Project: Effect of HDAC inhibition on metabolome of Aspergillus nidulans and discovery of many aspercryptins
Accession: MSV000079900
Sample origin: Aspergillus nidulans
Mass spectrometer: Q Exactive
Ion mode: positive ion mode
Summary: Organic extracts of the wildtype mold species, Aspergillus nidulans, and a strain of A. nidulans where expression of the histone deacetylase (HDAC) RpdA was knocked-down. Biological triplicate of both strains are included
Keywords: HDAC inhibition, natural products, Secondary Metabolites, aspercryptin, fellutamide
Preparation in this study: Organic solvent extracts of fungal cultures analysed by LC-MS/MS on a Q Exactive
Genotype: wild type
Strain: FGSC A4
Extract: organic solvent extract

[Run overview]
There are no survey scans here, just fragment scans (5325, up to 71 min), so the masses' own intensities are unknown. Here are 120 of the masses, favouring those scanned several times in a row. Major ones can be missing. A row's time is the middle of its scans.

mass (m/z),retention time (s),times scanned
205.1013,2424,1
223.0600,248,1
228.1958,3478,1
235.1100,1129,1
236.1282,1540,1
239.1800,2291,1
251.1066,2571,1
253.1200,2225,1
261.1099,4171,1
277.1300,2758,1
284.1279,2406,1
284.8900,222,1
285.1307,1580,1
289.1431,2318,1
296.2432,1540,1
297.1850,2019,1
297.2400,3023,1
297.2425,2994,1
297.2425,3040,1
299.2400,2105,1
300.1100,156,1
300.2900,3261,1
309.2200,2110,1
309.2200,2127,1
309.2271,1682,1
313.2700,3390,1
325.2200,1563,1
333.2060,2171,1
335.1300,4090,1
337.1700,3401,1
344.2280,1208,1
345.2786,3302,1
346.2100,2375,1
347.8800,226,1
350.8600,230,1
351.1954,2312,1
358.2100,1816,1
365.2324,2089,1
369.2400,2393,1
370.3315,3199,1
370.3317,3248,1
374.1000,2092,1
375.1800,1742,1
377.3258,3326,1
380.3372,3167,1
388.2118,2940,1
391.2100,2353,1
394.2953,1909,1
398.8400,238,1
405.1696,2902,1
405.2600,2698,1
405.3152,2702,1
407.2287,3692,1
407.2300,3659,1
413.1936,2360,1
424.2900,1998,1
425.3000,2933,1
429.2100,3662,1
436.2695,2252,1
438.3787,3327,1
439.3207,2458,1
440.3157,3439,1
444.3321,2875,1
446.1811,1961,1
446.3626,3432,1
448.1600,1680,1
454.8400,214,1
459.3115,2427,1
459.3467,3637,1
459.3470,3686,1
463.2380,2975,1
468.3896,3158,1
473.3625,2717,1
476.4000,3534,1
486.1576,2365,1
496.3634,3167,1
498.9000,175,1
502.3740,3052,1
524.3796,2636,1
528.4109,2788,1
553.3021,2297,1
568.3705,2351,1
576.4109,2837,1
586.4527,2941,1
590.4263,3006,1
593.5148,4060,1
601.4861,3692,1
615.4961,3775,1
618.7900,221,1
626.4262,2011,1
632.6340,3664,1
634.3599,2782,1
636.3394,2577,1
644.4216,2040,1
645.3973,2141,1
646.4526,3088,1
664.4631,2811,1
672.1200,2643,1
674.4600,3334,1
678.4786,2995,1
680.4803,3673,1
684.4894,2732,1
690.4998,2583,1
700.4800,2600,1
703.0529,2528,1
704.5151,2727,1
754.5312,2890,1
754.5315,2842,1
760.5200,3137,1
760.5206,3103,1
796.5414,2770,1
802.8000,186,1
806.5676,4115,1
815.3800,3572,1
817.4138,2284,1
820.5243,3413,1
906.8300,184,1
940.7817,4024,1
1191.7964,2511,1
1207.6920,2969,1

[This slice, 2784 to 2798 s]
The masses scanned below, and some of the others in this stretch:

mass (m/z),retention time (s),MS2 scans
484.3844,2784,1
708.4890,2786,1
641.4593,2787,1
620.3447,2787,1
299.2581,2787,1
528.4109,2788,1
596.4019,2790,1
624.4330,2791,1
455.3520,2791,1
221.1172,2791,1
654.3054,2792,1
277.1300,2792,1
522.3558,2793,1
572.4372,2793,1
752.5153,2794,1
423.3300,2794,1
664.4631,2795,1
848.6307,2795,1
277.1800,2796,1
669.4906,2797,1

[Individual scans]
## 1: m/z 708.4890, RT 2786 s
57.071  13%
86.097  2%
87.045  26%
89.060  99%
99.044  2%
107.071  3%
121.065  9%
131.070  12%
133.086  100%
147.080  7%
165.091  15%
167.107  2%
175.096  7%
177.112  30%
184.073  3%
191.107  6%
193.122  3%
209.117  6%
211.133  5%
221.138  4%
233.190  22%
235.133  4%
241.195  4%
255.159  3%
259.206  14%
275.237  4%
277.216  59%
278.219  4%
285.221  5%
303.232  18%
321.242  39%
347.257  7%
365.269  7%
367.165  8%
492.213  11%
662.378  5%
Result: [M+NH4]+ of C36H66O12; best candidate, uncertain: Octoxynol-11, CC(C)(C)CC(C)(C)c1ccc(OCCOCCOCCOCCOCCOCCOCCOCCOCCOCCOCCO)cc1. (p = 0.56).
Ranked candidates for C36H66O12 [M+NH4]+:
- Octoxynol-11, CC(C)(C)CC(C)(C)c1ccc(OCCOCCOCCOCCOCCOCCOCCOCCOCCOCCOCCO)cc1 0.56
- CCCCCCCCc1ccc(OCCOCCOCCOCCOCCOCCOCCOCCOCCOCCOCCO)cc1 0.08
- not listed 0.36

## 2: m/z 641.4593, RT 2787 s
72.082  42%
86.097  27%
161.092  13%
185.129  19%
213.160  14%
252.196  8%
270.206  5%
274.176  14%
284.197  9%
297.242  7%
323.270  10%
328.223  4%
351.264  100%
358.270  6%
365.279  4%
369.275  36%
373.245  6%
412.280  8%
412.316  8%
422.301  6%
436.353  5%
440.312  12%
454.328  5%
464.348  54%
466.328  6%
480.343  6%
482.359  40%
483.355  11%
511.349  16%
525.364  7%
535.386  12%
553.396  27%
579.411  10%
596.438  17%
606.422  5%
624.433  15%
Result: Neutral losses: NH3 to 624.433, CH3NO to 596.438. Fragment formulas: 553.396 C29H53N4O6+, 72.082 C4H10N+. Ion C32H61N6O7+, likely [M+NH4]+ of C32H57N5O7; structure open. (p = 1.00). Class: Peptidomimetics.
Ranked candidates for C32H57N5O7 [M+NH4]+:
- emericellamide F, CCCCCCCCC(C)C1CC(=O)NCC(=O)NC(C(C)C)C(=O)NC(CC(C)C)C(=O)NC(C)C(=O)NC(C)C(=O)O1 0.07
- emericellamide E, CCCCCCCCCC1OC(=O)C(C)NC(=O)C(C)NC(=O)C(CC(C)C)NC(=O)C(C(C)C)NC(=O)CNC(=O)C1C 0.03
- not listed 0.90

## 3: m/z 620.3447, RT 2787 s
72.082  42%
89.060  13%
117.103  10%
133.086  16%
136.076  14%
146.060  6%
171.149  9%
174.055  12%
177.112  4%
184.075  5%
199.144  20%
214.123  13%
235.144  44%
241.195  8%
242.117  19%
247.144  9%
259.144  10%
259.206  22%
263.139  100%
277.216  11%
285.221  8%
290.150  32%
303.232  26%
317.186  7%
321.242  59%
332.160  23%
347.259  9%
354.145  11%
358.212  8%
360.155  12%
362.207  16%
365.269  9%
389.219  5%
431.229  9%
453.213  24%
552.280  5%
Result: Ion C34H46N5O6+, likely [M+H]+ of C34H45N5O6; structure open. (p = 0.81).
Ranked candidates for C34H45N5O6 [M+H]+:
- C=CC(C)(C)Nc1ccccc1C(=O)CC1NC(=O)C(C(C)C)NC(=O)C(C(C)C)NC(=O)C(Cc2ccc(O)cc2)NC1=O (in silico) 0.12
- not listed 0.88

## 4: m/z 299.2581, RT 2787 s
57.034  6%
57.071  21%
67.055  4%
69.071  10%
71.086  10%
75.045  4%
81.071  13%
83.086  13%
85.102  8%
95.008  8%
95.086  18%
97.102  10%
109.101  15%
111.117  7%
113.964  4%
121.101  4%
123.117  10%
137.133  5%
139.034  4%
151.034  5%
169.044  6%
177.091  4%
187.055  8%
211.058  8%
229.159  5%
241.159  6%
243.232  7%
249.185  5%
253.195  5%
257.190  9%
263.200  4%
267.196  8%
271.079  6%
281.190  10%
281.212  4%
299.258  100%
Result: Composition C18H35O3+; not identified further. (p = 1.00)

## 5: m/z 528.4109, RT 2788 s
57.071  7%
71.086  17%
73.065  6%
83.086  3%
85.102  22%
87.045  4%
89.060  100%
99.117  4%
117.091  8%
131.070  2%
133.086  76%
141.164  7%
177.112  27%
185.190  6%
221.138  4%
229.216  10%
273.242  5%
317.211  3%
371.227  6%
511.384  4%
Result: Assigned product ions: 133.086 C6H13O3+, 89.060 C4H9O2+. Likely CCCCCCCCCCOCCOCCOCCOCCOCCOCCOCCOCCO or a close isomer (C26H54O9, [M+NH4]+). (p = 0.71)

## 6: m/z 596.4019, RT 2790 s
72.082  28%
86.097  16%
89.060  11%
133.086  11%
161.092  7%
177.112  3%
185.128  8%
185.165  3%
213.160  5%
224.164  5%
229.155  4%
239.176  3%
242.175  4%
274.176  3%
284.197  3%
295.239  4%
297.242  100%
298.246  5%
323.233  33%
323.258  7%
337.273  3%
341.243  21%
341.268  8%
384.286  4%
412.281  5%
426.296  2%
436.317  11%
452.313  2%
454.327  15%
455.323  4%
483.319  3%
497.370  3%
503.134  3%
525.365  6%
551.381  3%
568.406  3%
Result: Fragment formulas: 323.233 C18H31N2O3+, 297.242 C18H33O3+. Ion C30H54N5O7+, likely [M+H]+ of C30H53N5O7; structure open. (p = 0.85)

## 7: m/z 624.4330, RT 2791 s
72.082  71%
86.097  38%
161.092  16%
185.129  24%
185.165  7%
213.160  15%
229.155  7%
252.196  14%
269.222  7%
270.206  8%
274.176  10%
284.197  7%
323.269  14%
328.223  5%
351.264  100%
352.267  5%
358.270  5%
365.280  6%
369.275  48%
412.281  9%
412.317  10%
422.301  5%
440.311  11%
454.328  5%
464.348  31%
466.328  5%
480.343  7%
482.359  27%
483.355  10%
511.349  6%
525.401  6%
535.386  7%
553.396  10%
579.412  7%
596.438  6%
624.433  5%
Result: Ion C32H58N5O7+, likely [M+H]+ of C32H57N5O7; structure open. A better scan would help confirm this. (p = 0.82).
Ranked candidates for C32H57N5O7 [M+H]+:
- emericellamide F, CCCCCCCCC(C)C1CC(=O)NCC(=O)NC(C(C)C)C(=O)NC(CC(C)C)C(=O)NC(C)C(=O)NC(C)C(=O)O1 0.20
- emericellamide E, CCCCCCCCCC1OC(=O)C(C)NC(=O)C(C)NC(=O)C(CC(C)C)NC(=O)C(C(C)C)NC(=O)CNC(=O)C1C 0.09
- not listed 0.71

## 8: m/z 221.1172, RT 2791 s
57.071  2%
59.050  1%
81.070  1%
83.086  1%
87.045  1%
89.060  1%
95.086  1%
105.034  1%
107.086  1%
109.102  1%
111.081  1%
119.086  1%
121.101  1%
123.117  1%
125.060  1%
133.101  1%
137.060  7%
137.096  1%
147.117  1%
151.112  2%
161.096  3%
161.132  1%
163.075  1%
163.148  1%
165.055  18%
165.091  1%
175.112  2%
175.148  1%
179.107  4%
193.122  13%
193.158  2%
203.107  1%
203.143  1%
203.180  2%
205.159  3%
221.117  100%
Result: Composition C13H17O3+; not identified further. (p = 1.00)

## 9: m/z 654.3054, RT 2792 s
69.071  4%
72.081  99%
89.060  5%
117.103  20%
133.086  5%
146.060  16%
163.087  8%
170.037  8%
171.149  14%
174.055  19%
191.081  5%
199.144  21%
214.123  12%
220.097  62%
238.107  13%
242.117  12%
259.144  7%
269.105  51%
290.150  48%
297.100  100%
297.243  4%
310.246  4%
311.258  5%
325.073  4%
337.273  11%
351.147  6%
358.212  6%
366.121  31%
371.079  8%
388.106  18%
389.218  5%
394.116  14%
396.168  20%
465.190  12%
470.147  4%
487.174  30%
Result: Ion formula probably C34H45ClN5O6+. (p = 0.59)

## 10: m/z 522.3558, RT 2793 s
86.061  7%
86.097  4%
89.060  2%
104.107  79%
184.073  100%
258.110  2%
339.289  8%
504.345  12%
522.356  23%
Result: Fragment formulas: 504.345 C26H51NO6P+, 339.289 C21H39O3+, 184.073 C5H15NO4P+, 104.107 C5H14NO+. Level 3: LPC 18:1 | C26H52NO7P | [M+H]+. Double-bond position and branching are not determined.

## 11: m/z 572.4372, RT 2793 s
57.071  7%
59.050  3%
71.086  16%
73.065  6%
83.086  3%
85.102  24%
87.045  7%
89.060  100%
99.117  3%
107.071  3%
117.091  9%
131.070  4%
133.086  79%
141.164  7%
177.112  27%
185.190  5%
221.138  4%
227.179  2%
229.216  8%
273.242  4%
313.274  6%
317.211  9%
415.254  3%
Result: [M+NH4]+ of C28H58O10; a weak lead is CCCCCCCCCCOCCOCCOCCOCCOCCOCCOCCOCCOCCO or something close to it. (p = 0.53)

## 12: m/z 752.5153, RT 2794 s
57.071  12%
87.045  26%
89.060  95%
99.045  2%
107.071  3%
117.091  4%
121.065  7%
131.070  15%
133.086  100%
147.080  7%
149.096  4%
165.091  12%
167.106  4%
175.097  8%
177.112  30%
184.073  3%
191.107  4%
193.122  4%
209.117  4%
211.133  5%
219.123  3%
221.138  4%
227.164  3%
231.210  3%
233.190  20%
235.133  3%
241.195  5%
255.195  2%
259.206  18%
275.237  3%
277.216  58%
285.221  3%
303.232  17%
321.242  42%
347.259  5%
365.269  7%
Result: [M+NH4]+ of C38H70O13; best candidate, uncertain: CC(C)(C)CC(C)(C)c1ccc(OCCOCCOCCOCCOCCOCCOCCOCCOCCOCCOCCOCCO)cc1. (p = 0.57).
Ranked candidates for C38H70O13 [M+NH4]+:
- CC(C)(C)CC(C)(C)c1ccc(OCCOCCOCCOCCOCCOCCOCCOCCOCCOCCOCCOCCO)cc1 0.57
- CCCCCCCCc1ccc(OCCOCCOCCOCCOCCOCCOCCOCCOCCOCCOCCOCCO)cc1 0.08
- not listed 0.35

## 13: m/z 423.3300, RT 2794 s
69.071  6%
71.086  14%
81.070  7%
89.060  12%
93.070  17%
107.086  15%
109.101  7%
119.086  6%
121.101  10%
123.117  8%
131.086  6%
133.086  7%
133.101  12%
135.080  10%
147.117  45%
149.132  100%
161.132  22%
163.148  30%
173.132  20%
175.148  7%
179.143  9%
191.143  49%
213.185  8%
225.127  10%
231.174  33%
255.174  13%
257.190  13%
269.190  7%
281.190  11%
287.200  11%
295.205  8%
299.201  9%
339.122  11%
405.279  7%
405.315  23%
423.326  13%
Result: Small ions: 173.132 C13H17+, 163.148 C12H19+, 161.132 C12H17+, 149.132 C11H17+, 147.117 C11H15+. Formula: undetermined. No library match.

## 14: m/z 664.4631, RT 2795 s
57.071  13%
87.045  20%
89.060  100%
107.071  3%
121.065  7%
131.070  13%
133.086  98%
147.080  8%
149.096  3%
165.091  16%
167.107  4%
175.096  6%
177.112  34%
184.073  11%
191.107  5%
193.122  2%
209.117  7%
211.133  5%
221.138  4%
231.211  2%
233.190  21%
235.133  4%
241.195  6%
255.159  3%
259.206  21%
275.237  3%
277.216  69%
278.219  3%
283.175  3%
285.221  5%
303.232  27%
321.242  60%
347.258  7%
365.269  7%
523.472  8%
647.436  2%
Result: [M+NH4]+ of C34H62O11; a weak lead is CCCCCCCCc1ccc(OCCOCCOCCOCCOCCOCCOCCOCCOCCOCCO)cc1 or something close to it. (p = 0.52).
Ranked candidates for C34H62O11 [M+NH4]+:
- CCCCCCCCc1ccc(OCCOCCOCCOCCOCCOCCOCCOCCOCCOCCO)cc1 0.05
- Oxtoxynol-10, CC(C)(C)CC(C)(C)c1ccc(OCCOCCOCCOCCOCCOCCOCCOCCOCCOCCO)cc1 0.05
- not listed 0.90

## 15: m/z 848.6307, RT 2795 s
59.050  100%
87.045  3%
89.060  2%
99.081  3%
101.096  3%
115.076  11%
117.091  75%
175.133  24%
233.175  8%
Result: Likely CC(O)COC(C)COC(C)COC(C)COC(C)COC(C)COC(C)COC(C)COC(C)COC(C)COC(C)COC(C)COC(C)COC(C)CO (C42H86O15, [M+NH4]+). (p = 0.80).
Ranked candidates for C42H86O15 [M+NH4]+:
- CC(O)COC(C)COC(C)COC(C)COC(C)COC(C)COC(C)COC(C)COC(C)COC(C)COC(C)COC(C)COC(C)COC(C)CO 0.80
- not listed 0.20

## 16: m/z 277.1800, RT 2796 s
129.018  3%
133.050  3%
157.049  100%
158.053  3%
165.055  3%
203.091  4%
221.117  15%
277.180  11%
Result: Neutral losses: C4H8 to 221.117. Ion formula probably C17H25O3+. This spectrum alone may not be enough to confirm it. Some main peaks are unassigned, so the spectrum may be mixed.

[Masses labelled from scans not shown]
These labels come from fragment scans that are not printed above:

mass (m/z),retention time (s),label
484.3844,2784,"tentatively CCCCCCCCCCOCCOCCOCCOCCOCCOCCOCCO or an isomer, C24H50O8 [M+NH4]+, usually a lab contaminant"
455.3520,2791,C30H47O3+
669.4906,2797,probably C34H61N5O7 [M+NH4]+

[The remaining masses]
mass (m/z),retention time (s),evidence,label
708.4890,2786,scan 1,"tentatively Octoxynol-11, C36H66O12 [M+NH4]+, usually a lab contaminant"
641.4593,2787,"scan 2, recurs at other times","probably C32H57N5O7 [M+NH4]+ (perhaps background, or a peak's tail)"
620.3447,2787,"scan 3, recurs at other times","probably C34H45N5O6 [M+H]+ (perhaps background, or a peak's tail)"
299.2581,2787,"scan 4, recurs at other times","C18H35O3+ (perhaps background, or a peak's tail)"
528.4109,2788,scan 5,"likely CCCCCCCCCCOCCOCCOCCOCCOCCOCCOCCOCCO or an isomer, C26H54O9 [M+NH4]+, usually a lab contaminant"
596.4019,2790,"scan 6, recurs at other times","probably C30H53N5O7 [M+H]+ (perhaps background, or a peak's tail)"
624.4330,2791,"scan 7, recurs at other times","probably C32H57N5O7 [M+H]+ (perhaps background, or a peak's tail)"
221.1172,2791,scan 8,C13H17O3+
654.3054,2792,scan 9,tentatively C34H45ClN5O6+
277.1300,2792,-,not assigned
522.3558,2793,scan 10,"LPC 18:1, C26H52NO7P [M+H]+"
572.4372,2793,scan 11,"tentatively CCCCCCCCCCOCCOCCOCCOCCOCCOCCOCCOCCOCCO or an isomer, C28H58O10 [M+NH4]+, usually a lab contaminant"
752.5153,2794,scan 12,"tentatively CC(C)(C)CC(C)(C)c1ccc(OCCOCCOCCOCCOCCOCCOCCOCCOCCOCCOCCOCCO)cc1, C38H70O13 [M+NH4]+, usually a lab contaminant"
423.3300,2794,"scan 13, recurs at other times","not assigned (perhaps background, or a peak's tail)"
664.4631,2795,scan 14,"tentatively CCCCCCCCc1ccc(OCCOCCOCCOCCOCCOCCOCCOCCOCCOCCO)cc1 or an isomer, C34H62O11 [M+NH4]+, usually a lab contaminant"
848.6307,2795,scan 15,"likely CC(O)COC(C)COC(C)COC(C)COC(C)COC(C)COC(C)COC(C)COC(C)COC(C)COC(C)COC(C)COC(C)COC(C)CO, C42H86O15 [M+NH4]+, usually a lab contaminant"
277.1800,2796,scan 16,tentatively C17H25O3+ (the spectrum may be mixed)